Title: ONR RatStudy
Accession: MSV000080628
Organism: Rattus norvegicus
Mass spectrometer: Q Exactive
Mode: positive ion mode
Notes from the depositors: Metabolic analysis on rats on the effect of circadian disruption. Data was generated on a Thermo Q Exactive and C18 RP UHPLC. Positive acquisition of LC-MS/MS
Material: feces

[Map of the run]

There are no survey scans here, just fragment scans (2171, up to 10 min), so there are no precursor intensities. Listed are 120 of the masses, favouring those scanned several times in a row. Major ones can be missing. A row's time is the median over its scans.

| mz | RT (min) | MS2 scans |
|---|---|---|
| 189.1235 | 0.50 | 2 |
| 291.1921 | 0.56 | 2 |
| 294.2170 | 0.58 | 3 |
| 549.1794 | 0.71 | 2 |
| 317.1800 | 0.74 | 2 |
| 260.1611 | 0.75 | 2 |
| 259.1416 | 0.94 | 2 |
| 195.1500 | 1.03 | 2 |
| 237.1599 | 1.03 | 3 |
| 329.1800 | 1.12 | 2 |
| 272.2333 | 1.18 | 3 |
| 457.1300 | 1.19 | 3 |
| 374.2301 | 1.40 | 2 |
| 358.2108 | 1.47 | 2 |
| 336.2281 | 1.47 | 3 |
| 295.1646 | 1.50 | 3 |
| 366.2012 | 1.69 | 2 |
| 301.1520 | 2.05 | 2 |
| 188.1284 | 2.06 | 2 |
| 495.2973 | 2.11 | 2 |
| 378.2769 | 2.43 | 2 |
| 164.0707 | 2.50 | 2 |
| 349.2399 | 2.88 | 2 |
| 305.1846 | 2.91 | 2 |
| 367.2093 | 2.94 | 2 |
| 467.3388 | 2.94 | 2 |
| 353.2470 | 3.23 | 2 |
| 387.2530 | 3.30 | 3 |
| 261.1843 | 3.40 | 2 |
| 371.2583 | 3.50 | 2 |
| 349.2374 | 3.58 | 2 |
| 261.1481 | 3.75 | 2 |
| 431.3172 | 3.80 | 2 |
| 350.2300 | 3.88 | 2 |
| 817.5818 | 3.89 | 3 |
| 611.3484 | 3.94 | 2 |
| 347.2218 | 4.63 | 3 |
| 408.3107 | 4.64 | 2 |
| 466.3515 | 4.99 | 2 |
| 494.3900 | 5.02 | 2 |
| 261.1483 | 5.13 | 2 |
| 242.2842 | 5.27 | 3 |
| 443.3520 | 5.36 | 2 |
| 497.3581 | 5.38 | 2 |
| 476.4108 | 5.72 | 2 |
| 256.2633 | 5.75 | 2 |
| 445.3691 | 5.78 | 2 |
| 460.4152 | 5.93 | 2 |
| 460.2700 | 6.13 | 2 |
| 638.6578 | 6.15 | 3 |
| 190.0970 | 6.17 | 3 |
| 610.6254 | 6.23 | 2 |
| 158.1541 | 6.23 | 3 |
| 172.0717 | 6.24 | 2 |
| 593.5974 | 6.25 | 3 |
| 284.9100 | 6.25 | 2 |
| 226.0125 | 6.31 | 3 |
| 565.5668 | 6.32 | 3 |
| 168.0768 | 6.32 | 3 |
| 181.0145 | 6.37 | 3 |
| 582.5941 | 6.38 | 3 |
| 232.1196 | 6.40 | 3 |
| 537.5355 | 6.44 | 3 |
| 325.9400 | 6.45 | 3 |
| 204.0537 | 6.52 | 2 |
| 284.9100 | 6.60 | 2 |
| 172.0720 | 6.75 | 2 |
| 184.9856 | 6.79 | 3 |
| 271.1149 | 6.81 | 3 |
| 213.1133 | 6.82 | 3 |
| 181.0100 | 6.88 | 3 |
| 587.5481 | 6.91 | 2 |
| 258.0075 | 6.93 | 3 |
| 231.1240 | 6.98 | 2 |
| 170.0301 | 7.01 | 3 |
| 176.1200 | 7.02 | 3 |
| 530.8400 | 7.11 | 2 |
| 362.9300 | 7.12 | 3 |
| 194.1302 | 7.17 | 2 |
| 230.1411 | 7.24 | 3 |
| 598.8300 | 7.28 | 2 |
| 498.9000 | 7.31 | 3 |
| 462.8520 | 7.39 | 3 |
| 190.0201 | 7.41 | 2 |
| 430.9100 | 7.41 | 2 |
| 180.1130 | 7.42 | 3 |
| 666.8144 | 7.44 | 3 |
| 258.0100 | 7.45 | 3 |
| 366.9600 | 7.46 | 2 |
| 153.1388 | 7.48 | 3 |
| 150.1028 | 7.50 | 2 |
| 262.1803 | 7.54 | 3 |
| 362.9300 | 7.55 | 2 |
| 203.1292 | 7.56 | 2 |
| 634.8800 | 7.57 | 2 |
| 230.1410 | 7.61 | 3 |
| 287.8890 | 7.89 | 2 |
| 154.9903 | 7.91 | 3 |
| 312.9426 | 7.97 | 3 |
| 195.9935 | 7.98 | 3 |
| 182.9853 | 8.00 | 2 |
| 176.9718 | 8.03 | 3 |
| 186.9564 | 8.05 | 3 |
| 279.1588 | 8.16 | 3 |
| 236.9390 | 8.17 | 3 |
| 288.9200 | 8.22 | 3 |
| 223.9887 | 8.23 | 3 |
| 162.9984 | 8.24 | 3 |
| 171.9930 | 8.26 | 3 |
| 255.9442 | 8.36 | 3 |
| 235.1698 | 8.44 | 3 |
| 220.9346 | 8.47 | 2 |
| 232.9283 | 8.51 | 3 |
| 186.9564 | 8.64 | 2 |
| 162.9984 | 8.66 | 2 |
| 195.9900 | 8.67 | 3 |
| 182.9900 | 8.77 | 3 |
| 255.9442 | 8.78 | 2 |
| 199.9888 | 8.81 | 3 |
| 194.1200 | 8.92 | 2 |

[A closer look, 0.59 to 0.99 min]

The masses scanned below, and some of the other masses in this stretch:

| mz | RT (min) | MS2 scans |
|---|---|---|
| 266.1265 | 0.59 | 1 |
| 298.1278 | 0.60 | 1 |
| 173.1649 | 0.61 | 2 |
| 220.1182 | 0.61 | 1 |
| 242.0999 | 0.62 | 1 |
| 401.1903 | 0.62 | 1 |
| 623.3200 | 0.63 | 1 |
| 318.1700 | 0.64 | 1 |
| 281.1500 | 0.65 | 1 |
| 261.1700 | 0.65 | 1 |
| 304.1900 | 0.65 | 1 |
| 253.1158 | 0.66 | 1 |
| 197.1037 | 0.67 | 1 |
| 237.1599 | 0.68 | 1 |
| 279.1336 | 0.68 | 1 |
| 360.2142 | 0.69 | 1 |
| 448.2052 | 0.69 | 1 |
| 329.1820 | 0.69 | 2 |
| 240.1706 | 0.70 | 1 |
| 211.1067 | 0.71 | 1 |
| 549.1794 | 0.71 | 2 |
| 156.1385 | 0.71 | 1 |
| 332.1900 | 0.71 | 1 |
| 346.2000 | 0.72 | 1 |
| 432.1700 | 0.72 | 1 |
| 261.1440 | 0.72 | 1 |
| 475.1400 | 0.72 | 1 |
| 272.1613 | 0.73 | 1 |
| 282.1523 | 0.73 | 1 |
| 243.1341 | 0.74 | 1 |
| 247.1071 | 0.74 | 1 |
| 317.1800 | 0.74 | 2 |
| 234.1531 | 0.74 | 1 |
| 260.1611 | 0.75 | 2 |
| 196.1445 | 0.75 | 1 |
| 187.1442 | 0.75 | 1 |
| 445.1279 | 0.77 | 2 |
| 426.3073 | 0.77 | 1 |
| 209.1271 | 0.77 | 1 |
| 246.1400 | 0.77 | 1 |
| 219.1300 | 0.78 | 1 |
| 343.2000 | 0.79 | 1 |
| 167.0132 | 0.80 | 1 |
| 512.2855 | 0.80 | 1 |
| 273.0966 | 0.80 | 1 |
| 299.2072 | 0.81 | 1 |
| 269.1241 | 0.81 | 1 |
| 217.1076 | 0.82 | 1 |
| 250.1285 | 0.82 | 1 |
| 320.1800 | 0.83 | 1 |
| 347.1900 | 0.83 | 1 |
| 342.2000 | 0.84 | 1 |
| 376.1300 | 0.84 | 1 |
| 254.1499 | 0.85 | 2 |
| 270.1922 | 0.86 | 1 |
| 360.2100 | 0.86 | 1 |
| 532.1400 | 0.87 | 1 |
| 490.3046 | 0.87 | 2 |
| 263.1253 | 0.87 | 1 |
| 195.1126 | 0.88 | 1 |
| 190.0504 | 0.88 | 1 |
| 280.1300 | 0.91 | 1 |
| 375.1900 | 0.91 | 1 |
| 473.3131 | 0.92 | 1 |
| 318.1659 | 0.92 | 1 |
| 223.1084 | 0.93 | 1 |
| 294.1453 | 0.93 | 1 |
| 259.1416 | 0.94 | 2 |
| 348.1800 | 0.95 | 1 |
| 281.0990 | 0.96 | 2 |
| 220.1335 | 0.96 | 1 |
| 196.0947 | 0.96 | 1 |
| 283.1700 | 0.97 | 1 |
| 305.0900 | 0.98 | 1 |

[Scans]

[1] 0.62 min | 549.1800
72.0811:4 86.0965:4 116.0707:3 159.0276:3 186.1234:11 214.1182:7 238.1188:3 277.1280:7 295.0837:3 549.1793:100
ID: Fragments with one fitting formula: 116.0707 C5H10NO2+, 86.0965 C5H12N+, 72.0811 C4H10N+.

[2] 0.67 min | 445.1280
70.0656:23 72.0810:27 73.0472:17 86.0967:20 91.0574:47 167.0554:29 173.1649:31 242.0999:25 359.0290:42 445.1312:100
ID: Reads as metal adduct ion.

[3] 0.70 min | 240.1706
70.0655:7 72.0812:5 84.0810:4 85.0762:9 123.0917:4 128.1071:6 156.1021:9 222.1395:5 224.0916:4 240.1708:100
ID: Tentative composition C12H22N3O2+.
Peak formulas, by exact mass: 70.0655 C4H8N+; 72.0812 C4H10N+; 84.0810 C5H10N+; 85.0762 C4H9N2+; 123.0917 C7H11N2+; 128.1071 C7H14NO+; 156.1021 C8H14NO2+ loss of C4H8N2; 240.1708 C12H22N3O2+ (precursor)

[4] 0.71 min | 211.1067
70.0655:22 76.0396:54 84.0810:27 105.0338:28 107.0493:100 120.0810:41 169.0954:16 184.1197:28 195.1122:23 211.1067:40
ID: Tentative composition C8H16N2NaO3+. This spectrum alone may not be enough to confirm it.
Peak formulas, by exact mass: 70.0655 C4H8N+; 76.0396 C2H6NO2+; 84.0810 C5H10N+; 105.0338 C7H5O+; 107.0493 C7H7O+; 120.0810 C8H10N+; 169.0954 C6H14N2NaO2+ loss of C2H2O; 211.1067 C8H16N2NaO3+ (precursor)

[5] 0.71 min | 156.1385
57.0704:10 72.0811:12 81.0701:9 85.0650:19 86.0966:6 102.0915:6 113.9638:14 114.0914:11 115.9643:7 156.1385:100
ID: Ion formula C9H18NO+; adduct and structure open.
Peak formulas, by exact mass: 57.0704 C4H9+ loss of C5H9NO; 72.0811 C4H10N+ loss of C5H8O; 81.0701 C6H9+ loss of C3H9NO; 85.0650 C5H9O+ loss of C4H9N; 86.0966 C5H12N+ loss of C4H6O; 102.0915 C5H12NO+ loss of C4H6; 114.0914 C6H12NO+ loss of C3H6; 156.1385 C9H18NO+ (precursor)

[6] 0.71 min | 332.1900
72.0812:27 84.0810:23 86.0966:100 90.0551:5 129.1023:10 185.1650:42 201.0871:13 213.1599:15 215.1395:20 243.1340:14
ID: Fragments with one fitting formula: 90.0551 C3H8NO2+, 86.0966 C5H12N+, 84.0810 C5H10N+, 72.0812 C4H10N+.

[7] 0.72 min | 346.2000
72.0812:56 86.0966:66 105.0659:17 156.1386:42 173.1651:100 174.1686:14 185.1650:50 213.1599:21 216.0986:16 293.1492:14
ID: Likely formula C15H27N3O6 ([M+H]+, ion C15H28N3O6+).
Possible structures for C15H27N3O6 [M+H]+ (probability): 0.11 Val-Leu-Asp, CC(C)CC(NC(=O)C(N)C(C)C)C(=O)NC(CC(=O)O)C(=O)O; 0.05 Val-Ile-Asp, CCC(C)C(NC(=O)C(N)C(C)C)C(=O)NC(CC(=O)O)C(=O)O; 0.03 Leu-Val-Asp, CC(C)CC(N)C(=O)NC(C(=O)NC(CC(=O)O)C(=O)O)C(C)C; 0.81 none of these
Peak formulas, by exact mass: 72.0812 C4H10N+; 86.0966 C5H12N+; 105.0659 C3H9N2O2+; 156.1386 C9H18NO+; 173.1651 C9H21N2O+; 185.1650 C10H21N2O+; 213.1599 C11H21N2O2+; 216.0986 C8H14N3O4+; 293.1492 C15H21N2O4+ loss of 2 H2O + NH3

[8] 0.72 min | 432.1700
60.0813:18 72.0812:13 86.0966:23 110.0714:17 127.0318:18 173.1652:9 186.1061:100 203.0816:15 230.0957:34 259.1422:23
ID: Fragments with one fitting formula: 86.0966 C5H12N+, 72.0812 C4H10N+, 60.0813 C3H10N+.

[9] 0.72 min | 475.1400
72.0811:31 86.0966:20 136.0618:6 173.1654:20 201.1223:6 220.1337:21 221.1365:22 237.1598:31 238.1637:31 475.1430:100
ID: Fragments with one fitting formula: 173.1654 C9H21N2O+, 86.0966 C5H12N+, 72.0811 C4H10N+.

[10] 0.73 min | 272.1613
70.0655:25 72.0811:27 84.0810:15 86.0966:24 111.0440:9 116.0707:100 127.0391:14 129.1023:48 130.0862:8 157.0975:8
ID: Likely formula C12H21N3O4 ([M+H]+, ion C12H22N3O4+).
Possible structures for C12H21N3O4 [M+H]+ (probability): 0.08 Gly-Val-Pro, CC(C)C(NC(=O)CN)C(=O)N1CCCC1C(=O)O; 0.03 CCC(C)C(NC(N)=O)C(=O)N1CCCC1C(=O)O (in silico); 0.89 none of these
Peak formulas, by exact mass: 70.0655 C4H8N+; 72.0811 C4H10N+; 84.0810 C5H10N+; 86.0966 C5H12N+; 111.0440 C6H7O2+; 116.0707 C5H10NO2+; 127.0391 C6H7O3+; 129.1023 C6H13N2O+; 130.0862 C6H12NO2+; 157.0975 C7H13N2O2+

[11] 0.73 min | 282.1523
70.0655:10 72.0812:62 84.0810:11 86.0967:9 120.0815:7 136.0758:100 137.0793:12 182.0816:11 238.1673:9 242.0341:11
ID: Fragments with one fitting formula: 120.0815 C8H10N+, 86.0967 C5H12N+, 84.0810 C5H10N+, 72.0812 C4H10N+, 70.0655 C4H8N+. Formula candidates: C15H24NO2S+ 0.28.

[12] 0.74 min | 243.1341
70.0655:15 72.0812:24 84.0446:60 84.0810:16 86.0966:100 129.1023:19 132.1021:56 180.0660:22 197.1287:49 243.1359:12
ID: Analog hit: Pyroglutamylvaline | CC(C)C(NC(=O)C1CCC(=O)N1)C(=O)O | [M+H]+ | delta +14.0157 | +CH2. (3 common, 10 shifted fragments) So [M+H]+ of C11H18N2O4. The link is tentative.
Peak formulas, by exact mass: 70.0655 C4H8N+; 72.0812 C4H10N+; 84.0446 C4H6NO+; 84.0810 C5H10N+; 86.0966 C5H12N+; 132.1021 C6H14NO2+; 197.1287 C10H17N2O2+ loss of CH2O2; 243.1359 C11H19N2O4+ (precursor)

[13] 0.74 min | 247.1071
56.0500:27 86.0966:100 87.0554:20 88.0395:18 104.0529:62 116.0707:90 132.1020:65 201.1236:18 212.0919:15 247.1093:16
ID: Tentative composition C13H15N2O3+. This scan alone may not settle the call.

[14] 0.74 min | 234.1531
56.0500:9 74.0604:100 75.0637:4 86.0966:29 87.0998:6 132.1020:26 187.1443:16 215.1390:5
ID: Tentatively Ile-Thr, CCC(C)C(N)C(=O)NC(C(=O)O)C(C)O or a related isomer (C10H20N2O4, [M+H]+). The selected precursor is its M+1 isotope peak.

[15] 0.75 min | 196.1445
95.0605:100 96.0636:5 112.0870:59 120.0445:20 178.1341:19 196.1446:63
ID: Likely formula C10H17N3O ([M+H]+, ion C10H18N3O+).
Peak formulas, by exact mass: 95.0605 C5H7N2+; 112.0870 C5H10N3+ loss of C5H8O; 178.1341 C10H16N3+ loss of H2O; 196.1446 C10H18N3O+ (precursor)

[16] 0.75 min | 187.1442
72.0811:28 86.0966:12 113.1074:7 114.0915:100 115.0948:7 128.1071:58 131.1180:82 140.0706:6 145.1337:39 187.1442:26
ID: Ion formula C9H19N2O2+; adduct and structure open. May be an in-source fragment.
Peak formulas, by exact mass: 72.0811 C4H10N+; 86.0966 C5H12N+; 113.1074 C6H13N2+ loss of C3H6O2; 114.0915 C6H12NO+ loss of C3H7NO; 128.1071 C7H14NO+ loss of C2H5NO; 131.1180 C6H15N2O+ loss of C3H4O; 145.1337 C7H17N2O+ loss of C2H2O; 187.1442 C9H19N2O2+ (precursor)

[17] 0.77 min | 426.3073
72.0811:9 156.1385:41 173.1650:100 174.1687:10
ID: Fragments with one fitting formula: 72.0811 C4H10N+.

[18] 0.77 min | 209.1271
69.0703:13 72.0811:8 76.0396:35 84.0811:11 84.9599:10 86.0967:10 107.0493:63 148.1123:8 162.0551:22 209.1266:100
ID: Fragments with one fitting formula: 148.1123 C10H14N+, 86.0967 C5H12N+, 84.0811 C5H10N+, 76.0396 C2H6NO2+, 72.0811 C4H10N+, 69.0703 C5H9+.

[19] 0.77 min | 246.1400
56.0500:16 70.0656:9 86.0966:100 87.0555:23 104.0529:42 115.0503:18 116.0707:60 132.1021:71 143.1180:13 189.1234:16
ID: Fragments with one fitting formula: 87.0555 C3H7N2O+.

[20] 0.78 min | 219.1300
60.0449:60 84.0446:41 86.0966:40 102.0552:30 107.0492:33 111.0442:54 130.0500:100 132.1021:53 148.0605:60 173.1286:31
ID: Not annotated.

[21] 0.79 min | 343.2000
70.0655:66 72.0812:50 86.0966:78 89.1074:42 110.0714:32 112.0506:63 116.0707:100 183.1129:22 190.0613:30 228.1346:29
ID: Tentatively Leu-Asn-Pro, CC(C)CC(N)C(=O)NC(CC(N)=O)C(=O)N1CCCC1C(=O)O or a related isomer (C15H26N4O5, [M+H]+).
Possible structures for C15H26N4O5 [M+H]+ (probability): 0.10 Leu-Asn-Pro, CC(C)CC(N)C(=O)NC(CC(N)=O)C(=O)N1CCCC1C(=O)O; 0.03 Ile-Asn-Pro, CCC(C)C(N)C(=O)NC(CC(N)=O)C(=O)N1CCCC1C(=O)O; 0.87 none of these
Peak formulas, by exact mass: 70.0655 C4H8N+; 72.0812 C4H10N+; 86.0966 C5H12N+; 89.1074 C4H13N2+; 110.0714 C5H8N3+; 112.0506 C4H6N3O+; 116.0707 C5H10NO2+; 183.1129 C9H15N2O2+; 228.1346 C10H18N3O3+

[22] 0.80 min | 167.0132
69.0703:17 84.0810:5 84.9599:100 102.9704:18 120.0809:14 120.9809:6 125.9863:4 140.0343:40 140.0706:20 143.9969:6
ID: Likely calcium adduct ion: CaC5H7N2O2+.

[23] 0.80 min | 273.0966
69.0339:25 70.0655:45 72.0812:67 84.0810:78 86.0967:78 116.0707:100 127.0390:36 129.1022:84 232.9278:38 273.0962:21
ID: Losses from the precursor: C6H10O4 to 127.0390. Fragments with one fitting formula: 116.0707 C5H10NO2+, 86.0967 C5H12N+, 84.0810 C5H10N+, 72.0812 C4H10N+, 70.0655 C4H8N+, 69.0339 C4H5O+.

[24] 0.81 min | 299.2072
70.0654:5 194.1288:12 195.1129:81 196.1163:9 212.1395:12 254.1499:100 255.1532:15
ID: Tentative composition C14H27N4O3+.
Peak formulas, by exact mass: 70.0654 C4H8N+; 194.1288 C10H16N3O+; 195.1129 C10H15N2O2+; 212.1395 C10H18N3O2+ loss of C4H9NO; 254.1499 C12H20N3O3+ loss of C2H7N

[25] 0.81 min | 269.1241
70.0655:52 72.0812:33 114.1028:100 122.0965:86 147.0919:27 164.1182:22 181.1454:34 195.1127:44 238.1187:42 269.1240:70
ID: Fragments with one fitting formula: 72.0812 C4H10N+, 70.0655 C4H8N+. Formula candidates: C11H17N4O4+ 0.36.

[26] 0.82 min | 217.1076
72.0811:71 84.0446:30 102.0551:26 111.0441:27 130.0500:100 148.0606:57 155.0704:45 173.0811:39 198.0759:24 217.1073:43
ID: [M+Na]+ of C9H14N4O; probably Azimexon, CC(C)(N1CC1C#N)N1CC1C(N)=O or a near isomer. This scan alone may not settle the call.
Possible structures for C9H14N4O [M+Na]+ (probability): 0.40 Azimexon, CC(C)(N1CC1C#N)N1CC1C(N)=O; 0.60 none of these
Peak formulas, by exact mass: 72.0811 C4H10N+; 84.0446 C4H6NO+; 130.0500 C6H7N2Na+•; 217.1073 C9H14N4NaO+ (precursor)

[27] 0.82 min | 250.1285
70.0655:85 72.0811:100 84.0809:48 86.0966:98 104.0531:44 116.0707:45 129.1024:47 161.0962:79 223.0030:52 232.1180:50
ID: Tentative composition C10H20NO6+.
Peak formulas, by exact mass: 70.0655 C4H8N+; 72.0811 C4H10N+; 84.0809 C5H10N+; 86.0966 C5H12N+; 116.0707 C5H10NO2+; 232.1180 C10H18NO5+ loss of H2O

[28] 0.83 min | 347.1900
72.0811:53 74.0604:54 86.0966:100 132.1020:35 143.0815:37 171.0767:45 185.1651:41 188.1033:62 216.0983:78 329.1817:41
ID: Tentatively Ser-Gln-Ile, CCC(C)C(NC(=O)C(CCC(N)=O)NC(=O)C(N)CO)C(=O)O or a related isomer (C14H26N4O6, [M+H]+).
Possible structures for C14H26N4O6 [M+H]+ (probability): 0.13 Ser-Gln-Ile, CCC(C)C(NC(=O)C(CCC(N)=O)NC(=O)C(N)CO)C(=O)O; 0.10 Ser-Gln-Leu, CC(C)CC(NC(=O)C(CCC(N)=O)NC(=O)C(N)CO)C(=O)O; 0.77 none of these
Peak formulas, by exact mass: 72.0811 C4H10N+; 74.0604 C3H8NO+; 86.0966 C5H12N+; 132.1020 C6H14NO2+; 143.0815 C6H11N2O2+; 171.0767 C7H11N2O3+; 185.1651 C10H21N2O+; 188.1033 C7H14N3O3+; 216.0983 C8H14N3O4+; 329.1817 C14H25N4O5+ loss of H2O

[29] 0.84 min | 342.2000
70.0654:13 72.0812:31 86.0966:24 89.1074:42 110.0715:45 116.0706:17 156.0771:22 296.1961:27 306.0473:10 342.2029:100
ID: Tentative composition C16H28N3O5+. This scan alone may not settle the call.
Peak formulas, by exact mass: 70.0654 C4H8N+; 72.0812 C4H10N+; 86.0966 C5H12N+; 89.1074 C4H13N2+; 110.0715 C5H8N3+; 116.0706 C5H10NO2+; 156.0771 C6H10N3O2+; 296.1961 C15H26N3O3+ loss of CH2O2; 342.2029 C16H28N3O5+ (precursor)

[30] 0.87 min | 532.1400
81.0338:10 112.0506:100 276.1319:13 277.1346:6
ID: Fragments with one fitting formula: 81.0338 C5H5O+. Formula candidates: C20H26N3O14+ 0.10.

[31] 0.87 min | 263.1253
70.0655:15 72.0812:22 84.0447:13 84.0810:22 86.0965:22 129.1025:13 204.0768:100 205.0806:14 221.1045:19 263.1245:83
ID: Fragments with one fitting formula: 86.0965 C5H12N+, 84.0810 C5H10N+, 84.0447 C4H6NO+, 72.0812 C4H10N+, 70.0655 C4H8N+.

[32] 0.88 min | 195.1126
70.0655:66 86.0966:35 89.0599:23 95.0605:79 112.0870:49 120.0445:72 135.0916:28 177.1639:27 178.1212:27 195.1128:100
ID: Tentative composition C10H15N2O2+.
Peak formulas, by exact mass: 70.0655 C4H8N+; 86.0966 C5H12N+; 95.0605 C5H7N2+; 120.0445 C7H6NO+ loss of C3H9NO; 135.0916 C8H11N2+ loss of C2H4O2; 195.1128 C10H15N2O2+ (precursor)

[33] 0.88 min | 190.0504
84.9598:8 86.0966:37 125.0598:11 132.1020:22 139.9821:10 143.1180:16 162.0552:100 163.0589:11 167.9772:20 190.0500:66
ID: Tentatively Kynurenic acid, O=C(O)c1cc(=O)c2ccccc2[nH]1 or a related isomer (C10H7NO3, [M+H]+).

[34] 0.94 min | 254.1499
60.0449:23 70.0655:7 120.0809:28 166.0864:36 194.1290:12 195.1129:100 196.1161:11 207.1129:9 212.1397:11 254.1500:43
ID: Likely formula C12H19N3O3 ([M+H]+, ion C12H20N3O3+).
Possible structures for C12H19N3O3 [M+H]+ (probability): 0.22 CC(=O)NCCCC1NC(=O)C2CCCN2C1=O (in silico); 0.78 none of these
Peak formulas, by exact mass: 60.0449 C2H6NO+; 70.0655 C4H8N+; 120.0809 C8H10N+; 166.0864 C9H12NO2+ loss of C3H8N2O; 194.1290 C10H16N3O+ loss of C2H4O2; 195.1129 C10H15N2O2+ loss of C2H5NO; 207.1129 C11H15N2O2+ loss of CH5NO; 212.1397 C10H18N3O2+ loss of C2H2O; 254.1500 C12H20N3O3+ (precursor)

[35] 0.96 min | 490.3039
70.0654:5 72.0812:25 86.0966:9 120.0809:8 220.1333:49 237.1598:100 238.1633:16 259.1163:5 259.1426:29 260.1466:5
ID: Fragments with one fitting formula: 120.0809 C8H10N+, 86.0966 C5H12N+, 72.0812 C4H10N+, 70.0654 C4H8N+.

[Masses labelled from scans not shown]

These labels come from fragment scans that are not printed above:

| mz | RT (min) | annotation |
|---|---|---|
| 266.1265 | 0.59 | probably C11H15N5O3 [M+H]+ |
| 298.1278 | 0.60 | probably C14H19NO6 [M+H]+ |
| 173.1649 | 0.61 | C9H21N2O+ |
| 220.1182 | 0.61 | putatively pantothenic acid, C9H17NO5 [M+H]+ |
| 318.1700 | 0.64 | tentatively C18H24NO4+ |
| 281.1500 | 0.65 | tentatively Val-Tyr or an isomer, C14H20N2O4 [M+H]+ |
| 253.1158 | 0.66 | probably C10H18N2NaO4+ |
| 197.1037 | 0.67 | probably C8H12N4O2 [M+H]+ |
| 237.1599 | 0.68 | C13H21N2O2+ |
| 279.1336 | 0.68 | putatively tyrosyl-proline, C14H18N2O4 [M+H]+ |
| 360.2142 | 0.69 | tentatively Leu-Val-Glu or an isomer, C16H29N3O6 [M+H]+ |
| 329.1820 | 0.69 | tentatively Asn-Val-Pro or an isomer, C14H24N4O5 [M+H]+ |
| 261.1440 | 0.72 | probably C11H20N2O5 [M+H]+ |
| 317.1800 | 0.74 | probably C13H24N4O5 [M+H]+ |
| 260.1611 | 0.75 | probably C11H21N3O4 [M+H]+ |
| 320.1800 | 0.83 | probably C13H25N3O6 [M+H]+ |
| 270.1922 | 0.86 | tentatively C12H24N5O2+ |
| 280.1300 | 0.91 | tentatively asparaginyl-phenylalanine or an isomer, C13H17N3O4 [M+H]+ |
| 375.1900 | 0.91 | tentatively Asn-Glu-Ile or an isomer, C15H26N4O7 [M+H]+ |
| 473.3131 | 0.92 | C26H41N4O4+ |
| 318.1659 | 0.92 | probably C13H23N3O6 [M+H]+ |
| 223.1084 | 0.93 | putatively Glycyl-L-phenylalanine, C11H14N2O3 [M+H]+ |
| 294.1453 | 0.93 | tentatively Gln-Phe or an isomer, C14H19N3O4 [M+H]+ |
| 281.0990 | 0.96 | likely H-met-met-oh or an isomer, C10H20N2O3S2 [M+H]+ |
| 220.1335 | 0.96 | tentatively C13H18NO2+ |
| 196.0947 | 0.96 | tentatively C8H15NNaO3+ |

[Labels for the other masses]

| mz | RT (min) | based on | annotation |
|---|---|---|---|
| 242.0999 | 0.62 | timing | probably [M+Na]+ of the molecule that gives 220.1182 (putatively pantothenic acid) |
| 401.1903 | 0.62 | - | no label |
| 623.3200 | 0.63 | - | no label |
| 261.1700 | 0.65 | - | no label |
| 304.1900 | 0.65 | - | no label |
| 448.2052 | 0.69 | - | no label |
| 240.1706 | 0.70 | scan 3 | tentatively C12H22N3O2+ |
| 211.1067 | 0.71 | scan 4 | tentatively C8H16N2NaO3+ |
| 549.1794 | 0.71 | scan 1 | no label |
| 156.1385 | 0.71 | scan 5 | C9H18NO+ |
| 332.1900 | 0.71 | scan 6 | no label |
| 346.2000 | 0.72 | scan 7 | probably C15H27N3O6 [M+H]+ |
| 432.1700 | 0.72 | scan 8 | no label |
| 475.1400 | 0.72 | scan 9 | no label |
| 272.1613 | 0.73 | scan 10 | probably C12H21N3O4 [M+H]+ |
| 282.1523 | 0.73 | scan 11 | no label |
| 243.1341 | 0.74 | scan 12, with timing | probably [M+H-NH3]+ of the molecule that gives 260.1611 (C11H21N3O4) |
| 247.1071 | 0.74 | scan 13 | tentatively C13H15N2O3+ |
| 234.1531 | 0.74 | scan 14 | perhaps an isotope peak of C10H21N2O4+ |
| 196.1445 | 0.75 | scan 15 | probably C10H17N3O [M+H]+ |
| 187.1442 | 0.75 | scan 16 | C9H19N2O2+ |
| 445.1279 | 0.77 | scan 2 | probably a metal adduct ion |
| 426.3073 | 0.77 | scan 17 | no label |
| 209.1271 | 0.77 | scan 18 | no label |
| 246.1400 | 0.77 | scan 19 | no label |
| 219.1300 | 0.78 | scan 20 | no label |
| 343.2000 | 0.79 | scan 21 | tentatively Leu-Asn-Pro or an isomer, C15H26N4O5 [M+H]+ |
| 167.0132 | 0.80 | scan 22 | probably a calcium adduct ion |
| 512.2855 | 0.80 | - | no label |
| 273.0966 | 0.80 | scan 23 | no label |
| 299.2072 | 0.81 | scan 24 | tentatively C14H27N4O3+ |
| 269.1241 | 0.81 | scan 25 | no label |
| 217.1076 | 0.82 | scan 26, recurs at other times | likely Azimexon or an isomer, C9H14N4O [M+Na]+ (perhaps background, or a peak's tail) |
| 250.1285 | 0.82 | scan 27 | tentatively C10H20NO6+ |
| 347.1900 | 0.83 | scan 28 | tentatively Ser-Gln-Ile or an isomer, C14H26N4O6 [M+H]+ |
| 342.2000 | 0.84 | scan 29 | tentatively C16H28N3O5+ |
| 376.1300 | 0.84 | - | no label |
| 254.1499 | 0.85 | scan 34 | probably C12H19N3O3 [M+H]+ |
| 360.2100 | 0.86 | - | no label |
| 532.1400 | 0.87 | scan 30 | no label |
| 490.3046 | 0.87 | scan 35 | no label |
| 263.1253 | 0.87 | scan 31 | no label |
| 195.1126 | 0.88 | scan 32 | tentatively C10H15N2O2+ |
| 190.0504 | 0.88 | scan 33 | tentatively Kynurenic acid or an isomer, C10H7NO3 [M+H]+ |
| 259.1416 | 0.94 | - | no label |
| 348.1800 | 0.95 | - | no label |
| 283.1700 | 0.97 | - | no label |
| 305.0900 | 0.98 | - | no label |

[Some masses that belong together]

- At 0.61 min, 2 masses probably come from one molecule, putatively pantothenic acid (C9H17NO5): 220.1182 [M+H]+ and 242.0999 [M+Na]+.
- At 0.75 min, 2 masses probably come from one molecule, C11H21N3O4: 260.1611 [M+H]+ and 243.1341 [M+H-NH3]+.